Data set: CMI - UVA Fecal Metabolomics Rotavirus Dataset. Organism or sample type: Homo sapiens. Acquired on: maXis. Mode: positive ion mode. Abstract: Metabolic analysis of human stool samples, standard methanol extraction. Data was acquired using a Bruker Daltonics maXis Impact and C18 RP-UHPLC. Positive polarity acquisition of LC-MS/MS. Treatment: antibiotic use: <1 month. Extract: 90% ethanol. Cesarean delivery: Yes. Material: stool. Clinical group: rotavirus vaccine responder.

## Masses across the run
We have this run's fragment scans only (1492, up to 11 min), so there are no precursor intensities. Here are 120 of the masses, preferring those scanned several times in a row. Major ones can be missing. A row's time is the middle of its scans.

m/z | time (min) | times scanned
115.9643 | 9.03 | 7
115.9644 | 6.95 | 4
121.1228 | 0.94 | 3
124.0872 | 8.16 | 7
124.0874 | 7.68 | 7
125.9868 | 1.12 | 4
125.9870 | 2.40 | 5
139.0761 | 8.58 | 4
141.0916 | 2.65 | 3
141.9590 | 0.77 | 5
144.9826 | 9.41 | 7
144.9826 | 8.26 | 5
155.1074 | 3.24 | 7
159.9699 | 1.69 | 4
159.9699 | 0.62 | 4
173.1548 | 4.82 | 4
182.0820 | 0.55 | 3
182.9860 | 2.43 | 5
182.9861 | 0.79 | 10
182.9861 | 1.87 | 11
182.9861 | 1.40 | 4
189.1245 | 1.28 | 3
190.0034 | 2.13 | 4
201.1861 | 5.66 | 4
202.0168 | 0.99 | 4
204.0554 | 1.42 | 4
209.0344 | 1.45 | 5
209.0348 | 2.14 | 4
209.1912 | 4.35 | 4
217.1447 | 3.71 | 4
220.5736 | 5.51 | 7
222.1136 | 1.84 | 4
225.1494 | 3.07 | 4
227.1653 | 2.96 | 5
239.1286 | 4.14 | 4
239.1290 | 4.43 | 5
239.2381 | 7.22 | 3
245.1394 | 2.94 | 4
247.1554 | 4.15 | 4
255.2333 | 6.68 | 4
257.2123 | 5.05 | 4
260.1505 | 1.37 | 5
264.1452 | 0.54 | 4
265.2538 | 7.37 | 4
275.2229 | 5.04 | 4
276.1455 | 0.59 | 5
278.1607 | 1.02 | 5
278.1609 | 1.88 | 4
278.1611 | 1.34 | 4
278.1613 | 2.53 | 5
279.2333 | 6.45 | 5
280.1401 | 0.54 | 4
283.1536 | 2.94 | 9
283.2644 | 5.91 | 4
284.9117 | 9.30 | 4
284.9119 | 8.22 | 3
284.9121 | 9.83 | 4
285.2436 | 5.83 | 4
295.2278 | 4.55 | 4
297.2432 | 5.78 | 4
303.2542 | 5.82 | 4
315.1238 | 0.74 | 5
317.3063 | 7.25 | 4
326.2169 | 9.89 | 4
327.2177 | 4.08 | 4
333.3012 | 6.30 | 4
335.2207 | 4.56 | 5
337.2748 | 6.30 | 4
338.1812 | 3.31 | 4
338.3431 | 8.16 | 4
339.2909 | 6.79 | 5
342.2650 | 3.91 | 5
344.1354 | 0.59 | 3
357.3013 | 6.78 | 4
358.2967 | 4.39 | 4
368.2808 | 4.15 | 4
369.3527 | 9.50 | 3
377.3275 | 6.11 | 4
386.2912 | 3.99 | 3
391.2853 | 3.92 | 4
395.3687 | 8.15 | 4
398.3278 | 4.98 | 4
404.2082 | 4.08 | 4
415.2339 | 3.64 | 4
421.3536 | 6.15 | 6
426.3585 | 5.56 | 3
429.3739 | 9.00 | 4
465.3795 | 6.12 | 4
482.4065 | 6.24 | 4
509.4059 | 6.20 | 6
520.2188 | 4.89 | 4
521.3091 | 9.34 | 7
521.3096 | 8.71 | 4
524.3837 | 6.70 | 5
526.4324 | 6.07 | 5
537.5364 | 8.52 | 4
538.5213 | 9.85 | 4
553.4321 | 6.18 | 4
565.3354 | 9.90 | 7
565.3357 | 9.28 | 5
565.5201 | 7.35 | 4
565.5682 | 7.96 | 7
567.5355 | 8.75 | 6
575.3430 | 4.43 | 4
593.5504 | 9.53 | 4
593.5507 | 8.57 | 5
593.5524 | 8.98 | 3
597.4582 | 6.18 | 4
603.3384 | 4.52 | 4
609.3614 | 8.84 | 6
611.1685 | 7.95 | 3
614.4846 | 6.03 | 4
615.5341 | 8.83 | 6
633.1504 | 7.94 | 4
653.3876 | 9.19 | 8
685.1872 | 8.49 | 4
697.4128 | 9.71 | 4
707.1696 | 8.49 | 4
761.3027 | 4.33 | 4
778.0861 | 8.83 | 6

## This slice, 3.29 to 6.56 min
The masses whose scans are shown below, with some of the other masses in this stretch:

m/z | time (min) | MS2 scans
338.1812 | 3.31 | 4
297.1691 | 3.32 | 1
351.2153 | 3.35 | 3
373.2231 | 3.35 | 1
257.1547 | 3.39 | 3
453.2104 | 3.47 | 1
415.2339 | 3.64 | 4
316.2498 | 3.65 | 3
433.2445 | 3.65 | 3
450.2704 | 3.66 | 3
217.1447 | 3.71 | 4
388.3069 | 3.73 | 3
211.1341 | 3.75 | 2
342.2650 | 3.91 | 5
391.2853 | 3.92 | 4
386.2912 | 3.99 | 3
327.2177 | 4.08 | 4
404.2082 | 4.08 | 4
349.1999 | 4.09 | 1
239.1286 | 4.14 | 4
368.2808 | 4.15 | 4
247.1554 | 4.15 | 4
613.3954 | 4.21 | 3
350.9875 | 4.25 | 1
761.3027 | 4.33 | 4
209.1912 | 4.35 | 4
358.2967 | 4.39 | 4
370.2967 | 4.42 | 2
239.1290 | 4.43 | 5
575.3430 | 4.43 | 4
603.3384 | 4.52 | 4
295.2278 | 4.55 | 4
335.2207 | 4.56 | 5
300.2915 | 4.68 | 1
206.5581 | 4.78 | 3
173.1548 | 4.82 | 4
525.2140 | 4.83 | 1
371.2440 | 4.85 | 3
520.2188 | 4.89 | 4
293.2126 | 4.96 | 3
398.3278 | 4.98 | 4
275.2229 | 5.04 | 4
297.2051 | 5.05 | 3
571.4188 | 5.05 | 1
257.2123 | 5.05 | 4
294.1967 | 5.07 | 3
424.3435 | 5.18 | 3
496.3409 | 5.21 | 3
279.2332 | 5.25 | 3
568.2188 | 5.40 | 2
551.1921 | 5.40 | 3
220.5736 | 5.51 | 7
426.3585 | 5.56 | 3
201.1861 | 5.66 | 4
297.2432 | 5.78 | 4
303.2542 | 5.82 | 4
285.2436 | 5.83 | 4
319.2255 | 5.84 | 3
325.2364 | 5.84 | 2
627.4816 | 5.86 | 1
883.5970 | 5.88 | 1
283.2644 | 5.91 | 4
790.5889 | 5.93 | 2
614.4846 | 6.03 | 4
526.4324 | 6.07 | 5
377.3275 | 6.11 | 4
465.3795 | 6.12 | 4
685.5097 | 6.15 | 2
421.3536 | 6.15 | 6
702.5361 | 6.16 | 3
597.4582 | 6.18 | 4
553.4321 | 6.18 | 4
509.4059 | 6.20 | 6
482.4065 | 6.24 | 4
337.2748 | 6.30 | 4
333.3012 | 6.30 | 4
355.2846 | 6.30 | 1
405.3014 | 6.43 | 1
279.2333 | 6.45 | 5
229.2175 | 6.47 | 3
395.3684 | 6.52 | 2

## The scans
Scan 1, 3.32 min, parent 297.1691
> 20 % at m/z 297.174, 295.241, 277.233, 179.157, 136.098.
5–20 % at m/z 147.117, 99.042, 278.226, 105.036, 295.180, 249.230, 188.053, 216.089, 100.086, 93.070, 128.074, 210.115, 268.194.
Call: Small ions: 136.098 C5H14NO3+.

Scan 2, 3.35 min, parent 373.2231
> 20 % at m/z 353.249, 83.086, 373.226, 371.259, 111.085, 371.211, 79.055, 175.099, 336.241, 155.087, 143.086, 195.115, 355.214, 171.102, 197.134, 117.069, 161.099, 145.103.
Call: Small ions: 171.102 C9H15O3+, 143.086 C11H11+, 83.086 C6H11+, 79.055 C6H7+.

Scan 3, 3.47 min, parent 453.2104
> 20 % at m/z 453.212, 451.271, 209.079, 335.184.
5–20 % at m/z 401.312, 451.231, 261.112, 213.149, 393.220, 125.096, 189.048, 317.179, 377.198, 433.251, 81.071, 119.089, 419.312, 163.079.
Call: Small ions: 81.071 C6H9+.

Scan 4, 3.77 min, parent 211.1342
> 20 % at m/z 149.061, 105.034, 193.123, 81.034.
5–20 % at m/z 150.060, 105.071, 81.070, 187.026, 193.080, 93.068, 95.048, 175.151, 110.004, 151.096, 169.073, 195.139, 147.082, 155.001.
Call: Precursor loses H2O to 193.123. The ion is C12H19O3+. This scan alone may not settle the call. (p = 0.96)

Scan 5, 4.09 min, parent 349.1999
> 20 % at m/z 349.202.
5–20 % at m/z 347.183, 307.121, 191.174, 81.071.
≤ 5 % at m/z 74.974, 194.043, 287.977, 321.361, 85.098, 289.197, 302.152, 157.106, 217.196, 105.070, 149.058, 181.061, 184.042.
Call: The ion is C18H30NaO5+. This ion alone may not settle the call.

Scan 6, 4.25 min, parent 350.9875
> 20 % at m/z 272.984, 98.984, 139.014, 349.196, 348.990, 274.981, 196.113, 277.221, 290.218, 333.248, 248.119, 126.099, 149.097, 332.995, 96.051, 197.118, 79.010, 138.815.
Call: Small ions: 149.097 C10H13O+, 139.014 C5H3N2O3+.

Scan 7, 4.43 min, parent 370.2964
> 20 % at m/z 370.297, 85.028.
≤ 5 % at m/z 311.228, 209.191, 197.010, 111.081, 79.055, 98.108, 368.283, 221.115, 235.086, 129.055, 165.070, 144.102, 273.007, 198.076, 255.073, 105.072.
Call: The ion is C21H40NO4+. (p = 0.99)

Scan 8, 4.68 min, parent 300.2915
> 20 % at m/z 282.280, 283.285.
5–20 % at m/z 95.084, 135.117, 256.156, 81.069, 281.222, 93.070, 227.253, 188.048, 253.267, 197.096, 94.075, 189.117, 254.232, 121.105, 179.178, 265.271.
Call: The ion is C18H38NO2+. (p = 1.00)

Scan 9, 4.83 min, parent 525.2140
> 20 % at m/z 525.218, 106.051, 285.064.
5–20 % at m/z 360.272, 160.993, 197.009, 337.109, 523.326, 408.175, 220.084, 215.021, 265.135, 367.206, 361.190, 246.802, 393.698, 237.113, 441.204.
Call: Small ions: 106.051 C3H8NO3+.

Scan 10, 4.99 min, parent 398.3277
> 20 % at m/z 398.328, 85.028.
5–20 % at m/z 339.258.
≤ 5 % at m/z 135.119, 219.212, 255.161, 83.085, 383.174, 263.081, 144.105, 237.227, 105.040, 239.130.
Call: The ion is C23H44NO4+. (p = 0.98) Likely class: Fatty Acyls.

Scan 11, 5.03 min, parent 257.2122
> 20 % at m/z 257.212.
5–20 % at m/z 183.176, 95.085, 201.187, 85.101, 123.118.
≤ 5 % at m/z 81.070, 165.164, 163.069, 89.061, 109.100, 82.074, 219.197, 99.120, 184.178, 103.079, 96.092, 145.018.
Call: The ion is C15H29O3+. (p = 0.99)

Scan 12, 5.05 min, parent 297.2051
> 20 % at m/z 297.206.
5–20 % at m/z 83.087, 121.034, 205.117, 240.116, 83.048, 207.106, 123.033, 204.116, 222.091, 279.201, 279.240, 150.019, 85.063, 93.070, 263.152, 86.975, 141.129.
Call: The ion is C15H30NaO4+. This ion alone may not settle the call.

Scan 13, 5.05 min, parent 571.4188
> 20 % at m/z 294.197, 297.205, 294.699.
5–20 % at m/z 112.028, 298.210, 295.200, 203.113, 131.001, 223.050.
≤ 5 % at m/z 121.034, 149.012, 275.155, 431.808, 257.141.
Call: The ion is C30H60NaO8+. (p = 0.98) Likely class: Glycerolipids.

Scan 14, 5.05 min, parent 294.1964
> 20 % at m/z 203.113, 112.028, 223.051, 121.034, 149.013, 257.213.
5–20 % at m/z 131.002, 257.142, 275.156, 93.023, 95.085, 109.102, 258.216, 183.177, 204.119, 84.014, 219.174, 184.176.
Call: Small ions: 109.102 C8H13+, 95.085 C7H11+.

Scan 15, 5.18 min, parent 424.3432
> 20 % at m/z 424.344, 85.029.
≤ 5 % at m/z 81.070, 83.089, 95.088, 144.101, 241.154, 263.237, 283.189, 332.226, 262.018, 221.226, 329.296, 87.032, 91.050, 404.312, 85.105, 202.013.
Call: The ion is C25H46NO4+. (p = 0.99) Likely class: Fatty Acyls.

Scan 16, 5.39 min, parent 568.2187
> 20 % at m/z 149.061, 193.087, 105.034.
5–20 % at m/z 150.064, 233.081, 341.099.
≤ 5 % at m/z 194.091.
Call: Ion C30H34NO10+, likely [M+NH4]+ of C30H30O10; structure open. (p = 0.96).
Structure candidates for C30H30O10 [M+NH4]+, most likely first:
19% O=C(OCCOCCOC(=O)c1ccccc1C(=O)OCCOCCOC(=O)c1ccccc1)c1ccccc1 (in silico)
81% not listed

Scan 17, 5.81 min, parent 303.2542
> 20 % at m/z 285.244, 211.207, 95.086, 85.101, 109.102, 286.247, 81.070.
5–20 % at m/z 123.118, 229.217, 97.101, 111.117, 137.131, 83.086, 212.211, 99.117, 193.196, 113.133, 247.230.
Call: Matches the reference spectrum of MG 14:0: C17H34O4, ion [M+H]+. (monoacylglycerol)

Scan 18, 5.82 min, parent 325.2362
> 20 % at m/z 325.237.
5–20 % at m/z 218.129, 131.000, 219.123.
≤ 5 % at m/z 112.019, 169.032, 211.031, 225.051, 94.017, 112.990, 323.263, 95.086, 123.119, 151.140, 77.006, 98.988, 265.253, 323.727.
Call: Elutes with scan 17, and the two masses fit one molecule, C17H34O4, as [M+H]+ there and [M+Na]+ here. So this ion is probably C17H34NaO4+.

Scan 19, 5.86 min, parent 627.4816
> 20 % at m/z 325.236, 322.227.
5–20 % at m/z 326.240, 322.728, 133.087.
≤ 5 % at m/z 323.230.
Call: Elutes with scan 17, and together they fit one molecule, C17H34O4, as [M+H]+ there and [2M+Na]+ here. So this ion is probably C34H68NaO8+.

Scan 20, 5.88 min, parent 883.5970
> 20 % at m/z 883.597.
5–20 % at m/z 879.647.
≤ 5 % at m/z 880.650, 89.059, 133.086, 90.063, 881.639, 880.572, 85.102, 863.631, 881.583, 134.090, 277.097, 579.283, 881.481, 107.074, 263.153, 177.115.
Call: Best ion formula, uncertain: C43H88NaO16+. This ion alone may not settle the call.

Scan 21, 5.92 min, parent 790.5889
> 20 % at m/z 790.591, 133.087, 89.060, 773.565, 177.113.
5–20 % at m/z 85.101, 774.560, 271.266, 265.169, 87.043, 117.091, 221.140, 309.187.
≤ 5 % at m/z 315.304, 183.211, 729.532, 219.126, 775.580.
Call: The ion is C39H84NO14+. (p = 0.92) Likely class: Organooxygen compounds.

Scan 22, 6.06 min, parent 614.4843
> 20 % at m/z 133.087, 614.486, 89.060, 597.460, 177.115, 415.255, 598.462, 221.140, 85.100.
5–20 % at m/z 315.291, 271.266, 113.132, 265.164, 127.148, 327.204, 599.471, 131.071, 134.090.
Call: The ion is C31H68NO10+. (p = 0.98) Likely class: Organooxygen compounds.

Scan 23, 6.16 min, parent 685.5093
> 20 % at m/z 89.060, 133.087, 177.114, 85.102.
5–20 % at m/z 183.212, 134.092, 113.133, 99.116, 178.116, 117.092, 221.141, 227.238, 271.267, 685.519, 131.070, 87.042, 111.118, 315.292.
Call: Tentatively CCCCCCCCCCCCCOCCOCCOCCOCCOCCOCCOCCOCCOCCOCCOCCO or a related isomer (C35H72O12, [M+H]+). (p = 0.51). Likely class: Organooxygen compounds.
Structure candidates for C35H72O12 [M+H]+, most likely first:
37% CCCCCCCCCCCCCOCCOCCOCCOCCOCCOCCOCCOCCOCCOCCOCCO
4% CC(C)CCCCCCCCCCOCCOCCOCCOCCOCCOCCOCCOCCOCCOCCOCCO
59% not listed

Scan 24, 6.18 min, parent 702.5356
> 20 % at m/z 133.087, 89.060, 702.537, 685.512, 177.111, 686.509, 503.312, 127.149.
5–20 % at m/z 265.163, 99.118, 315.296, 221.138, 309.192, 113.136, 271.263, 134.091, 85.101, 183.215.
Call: Appears at about the same time as scan 23, and together they fit one molecule, C35H72O12, as [M+H]+ there and [M+NH4]+ here. The ion is then C35H76NO12+.

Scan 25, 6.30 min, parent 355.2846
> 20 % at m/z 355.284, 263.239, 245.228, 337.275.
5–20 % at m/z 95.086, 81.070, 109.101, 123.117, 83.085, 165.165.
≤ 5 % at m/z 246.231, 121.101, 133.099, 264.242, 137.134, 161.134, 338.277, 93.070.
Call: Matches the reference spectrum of MG 18:2: C21H38O4, ion [M+H]+. (monoacylglycerol)

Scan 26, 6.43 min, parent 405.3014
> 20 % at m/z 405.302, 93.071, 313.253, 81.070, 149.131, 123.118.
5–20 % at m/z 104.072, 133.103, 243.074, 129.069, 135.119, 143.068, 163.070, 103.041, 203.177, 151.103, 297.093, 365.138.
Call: The ion is C25H41O4+.

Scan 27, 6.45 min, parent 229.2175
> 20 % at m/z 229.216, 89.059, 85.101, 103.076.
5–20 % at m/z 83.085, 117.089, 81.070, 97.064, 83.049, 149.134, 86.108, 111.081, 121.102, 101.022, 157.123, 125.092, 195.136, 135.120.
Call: Ion C14H29O2+, likely [M+H]+ of C14H28O2; structure open. (p = 0.93). Likely class: Fatty Acyls. This scan alone may not settle the call.
Structure candidates for C14H28O2 [M+H]+, most likely first:
7% Ethyl dodecanoate, CCCCCCCCCCCC(=O)OCC
7% Myristic acid, CCCCCCCCCCCCCC(=O)O
86% not listed

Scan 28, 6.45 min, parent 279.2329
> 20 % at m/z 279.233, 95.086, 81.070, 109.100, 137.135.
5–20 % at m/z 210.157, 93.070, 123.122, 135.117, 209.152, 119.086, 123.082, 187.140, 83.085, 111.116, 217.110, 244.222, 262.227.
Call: The ion is C18H31O2+. (p = 1.00)

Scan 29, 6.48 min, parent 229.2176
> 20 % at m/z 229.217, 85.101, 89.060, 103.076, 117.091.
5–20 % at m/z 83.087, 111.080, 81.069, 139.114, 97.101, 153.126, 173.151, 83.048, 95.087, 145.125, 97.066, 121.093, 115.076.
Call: Ion C14H29O2+, likely [M+H]+ of C14H28O2; structure open. (p = 0.96) Likely class: Fatty Acyls.

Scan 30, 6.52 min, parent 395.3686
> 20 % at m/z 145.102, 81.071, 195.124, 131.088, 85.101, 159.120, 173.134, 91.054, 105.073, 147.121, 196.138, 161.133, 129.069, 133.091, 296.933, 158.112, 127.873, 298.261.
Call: Small ions: 161.133 C12H17+, 145.102 C11H13+, 91.054 C7H7+, 85.101 C6H13+.

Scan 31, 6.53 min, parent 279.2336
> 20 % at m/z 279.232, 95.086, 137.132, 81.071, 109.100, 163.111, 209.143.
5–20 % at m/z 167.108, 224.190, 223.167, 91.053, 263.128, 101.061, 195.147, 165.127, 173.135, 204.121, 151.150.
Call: Best ion formula, uncertain: C18H31O2+.

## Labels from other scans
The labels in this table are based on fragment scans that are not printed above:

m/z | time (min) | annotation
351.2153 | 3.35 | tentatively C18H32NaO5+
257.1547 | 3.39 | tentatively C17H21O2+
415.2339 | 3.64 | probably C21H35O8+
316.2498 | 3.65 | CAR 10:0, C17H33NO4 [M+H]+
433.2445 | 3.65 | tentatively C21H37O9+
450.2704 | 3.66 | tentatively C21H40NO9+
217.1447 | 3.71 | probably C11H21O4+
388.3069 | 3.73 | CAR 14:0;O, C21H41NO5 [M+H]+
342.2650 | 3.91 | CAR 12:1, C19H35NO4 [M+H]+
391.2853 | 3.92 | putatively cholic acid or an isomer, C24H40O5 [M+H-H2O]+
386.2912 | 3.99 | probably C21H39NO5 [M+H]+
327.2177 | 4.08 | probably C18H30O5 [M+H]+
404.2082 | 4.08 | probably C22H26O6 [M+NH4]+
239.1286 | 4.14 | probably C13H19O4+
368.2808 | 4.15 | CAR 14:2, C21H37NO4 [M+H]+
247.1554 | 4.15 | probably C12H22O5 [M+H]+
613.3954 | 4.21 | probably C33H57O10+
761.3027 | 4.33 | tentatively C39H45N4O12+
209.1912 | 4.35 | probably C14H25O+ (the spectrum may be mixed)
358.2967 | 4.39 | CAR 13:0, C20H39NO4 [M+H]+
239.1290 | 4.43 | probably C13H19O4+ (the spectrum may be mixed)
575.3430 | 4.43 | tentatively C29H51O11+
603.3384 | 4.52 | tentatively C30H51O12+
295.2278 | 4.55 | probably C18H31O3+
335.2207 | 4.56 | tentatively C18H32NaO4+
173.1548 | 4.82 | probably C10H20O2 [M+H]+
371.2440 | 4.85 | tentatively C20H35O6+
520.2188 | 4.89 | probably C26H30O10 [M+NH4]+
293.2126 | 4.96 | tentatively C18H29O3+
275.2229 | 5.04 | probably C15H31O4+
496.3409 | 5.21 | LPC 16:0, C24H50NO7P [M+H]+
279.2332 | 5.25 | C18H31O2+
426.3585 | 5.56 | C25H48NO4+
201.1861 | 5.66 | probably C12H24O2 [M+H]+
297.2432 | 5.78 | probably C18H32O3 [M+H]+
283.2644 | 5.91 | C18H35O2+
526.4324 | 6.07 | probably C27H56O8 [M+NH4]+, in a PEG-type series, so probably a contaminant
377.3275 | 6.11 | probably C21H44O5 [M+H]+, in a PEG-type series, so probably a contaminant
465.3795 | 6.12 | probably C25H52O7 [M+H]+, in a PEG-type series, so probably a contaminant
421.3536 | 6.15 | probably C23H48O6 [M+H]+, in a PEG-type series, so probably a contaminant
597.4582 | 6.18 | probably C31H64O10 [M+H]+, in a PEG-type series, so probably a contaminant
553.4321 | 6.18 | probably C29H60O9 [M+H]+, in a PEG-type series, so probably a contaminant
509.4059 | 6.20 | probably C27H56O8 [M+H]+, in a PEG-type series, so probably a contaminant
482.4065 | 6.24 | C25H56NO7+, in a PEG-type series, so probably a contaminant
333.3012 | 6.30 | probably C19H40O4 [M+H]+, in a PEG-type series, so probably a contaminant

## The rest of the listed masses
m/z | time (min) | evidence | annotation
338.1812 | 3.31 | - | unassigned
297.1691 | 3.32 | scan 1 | unassigned
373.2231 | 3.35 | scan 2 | unassigned
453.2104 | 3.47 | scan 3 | unassigned
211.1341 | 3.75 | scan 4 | probably C12H19O3+
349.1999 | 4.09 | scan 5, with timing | probably [M+Na]+ of the molecule that gives 327.2177 (C18H30O5)
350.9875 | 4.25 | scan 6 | unassigned
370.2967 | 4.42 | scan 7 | C21H40NO4+
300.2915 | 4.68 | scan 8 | C18H38NO2+
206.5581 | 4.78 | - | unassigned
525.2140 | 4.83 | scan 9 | unassigned
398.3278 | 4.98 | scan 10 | C23H44NO4+
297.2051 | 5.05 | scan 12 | probably C15H30NaO4+
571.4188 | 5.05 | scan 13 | C30H60NaO8+
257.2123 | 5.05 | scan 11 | C15H29O3+
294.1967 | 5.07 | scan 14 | unassigned
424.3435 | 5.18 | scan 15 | C25H46NO4+
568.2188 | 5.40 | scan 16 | probably C30H30O10 [M+NH4]+
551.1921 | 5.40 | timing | probably [M+H]+ of the molecule that gives 568.2188 (C30H30O10)
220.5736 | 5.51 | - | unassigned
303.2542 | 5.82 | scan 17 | putatively MG 14:0, C17H34O4 [M+H]+
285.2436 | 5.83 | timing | probably [M+H-H2O]+ of the molecule that gives 303.2542 (putatively MG 14:0)
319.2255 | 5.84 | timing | probably [M+Na]+ of the molecule that gives 297.2432 (C18H32O3)
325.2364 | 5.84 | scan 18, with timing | probably [M+Na]+ of the molecule that gives 303.2542 (putatively MG 14:0)
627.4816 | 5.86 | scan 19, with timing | probably [2M+Na]+ of the molecule that gives 303.2542 (putatively MG 14:0)
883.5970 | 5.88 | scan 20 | tentatively C43H88NaO16+
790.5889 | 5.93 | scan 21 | C39H84NO14+, in a PEG-type series, so probably a contaminant
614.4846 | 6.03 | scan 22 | C31H68NO10+, in a PEG-type series, so probably a contaminant
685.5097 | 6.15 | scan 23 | tentatively CCCCCCCCCCCCCOCCOCCOCCOCCOCCOCCOCCOCCOCCOCCOCCO or an isomer, C35H72O12 [M+H]+, usually a lab contaminant
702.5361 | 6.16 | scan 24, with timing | probably [M+NH4]+ of the molecule that gives 685.5097 (C35H72O12), usually a lab contaminant
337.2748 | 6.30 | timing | probably [M+H-H2O]+ of the molecule that gives 355.2846 (putatively MG 18:2)
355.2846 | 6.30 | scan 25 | putatively MG 18:2, C21H38O4 [M+H]+
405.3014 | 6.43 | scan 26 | probably C25H41O4+
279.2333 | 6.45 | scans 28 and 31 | C18H31O2+
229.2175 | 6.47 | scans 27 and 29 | probably C14H28O2 [M+H]+
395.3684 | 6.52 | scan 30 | unassigned

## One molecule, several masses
- At 4.08 min, 2 masses probably come from one molecule, C18H30O5: 327.2177 [M+H]+ and 349.1999 [M+Na]+.
- At 5.40 min, 2 masses probably come from one molecule, C30H30O10: 568.2188 [M+NH4]+ and 551.1921 [M+H]+.
- At 5.78 min, 2 masses probably come from one molecule, C18H32O3: 297.2432 [M+H]+ and 319.2255 [M+Na]+.
- At 5.82 min, 4 masses probably come from one molecule, putatively MG 14:0 (C17H34O4): 303.2542 [M+H]+, 325.2364 [M+Na]+, 285.2436 [M+H-H2O]+ and 627.4816 [2M+Na]+.
- At 6.15 min, 2 masses probably come from one molecule, tentatively CCCCCCCCCCCCCOCCOCCOCCOCCOCCOCCOCCOCCOCCOCCOCCO or an isomer (C35H72O12), usually a lab contaminant: 685.5097 [M+H]+ and 702.5361 [M+NH4]+.
- At 6.30 min, 2 masses probably come from one molecule, putatively MG 18:2 (C21H38O4): 355.2846 [M+H]+ and 337.2748 [M+H-H2O]+.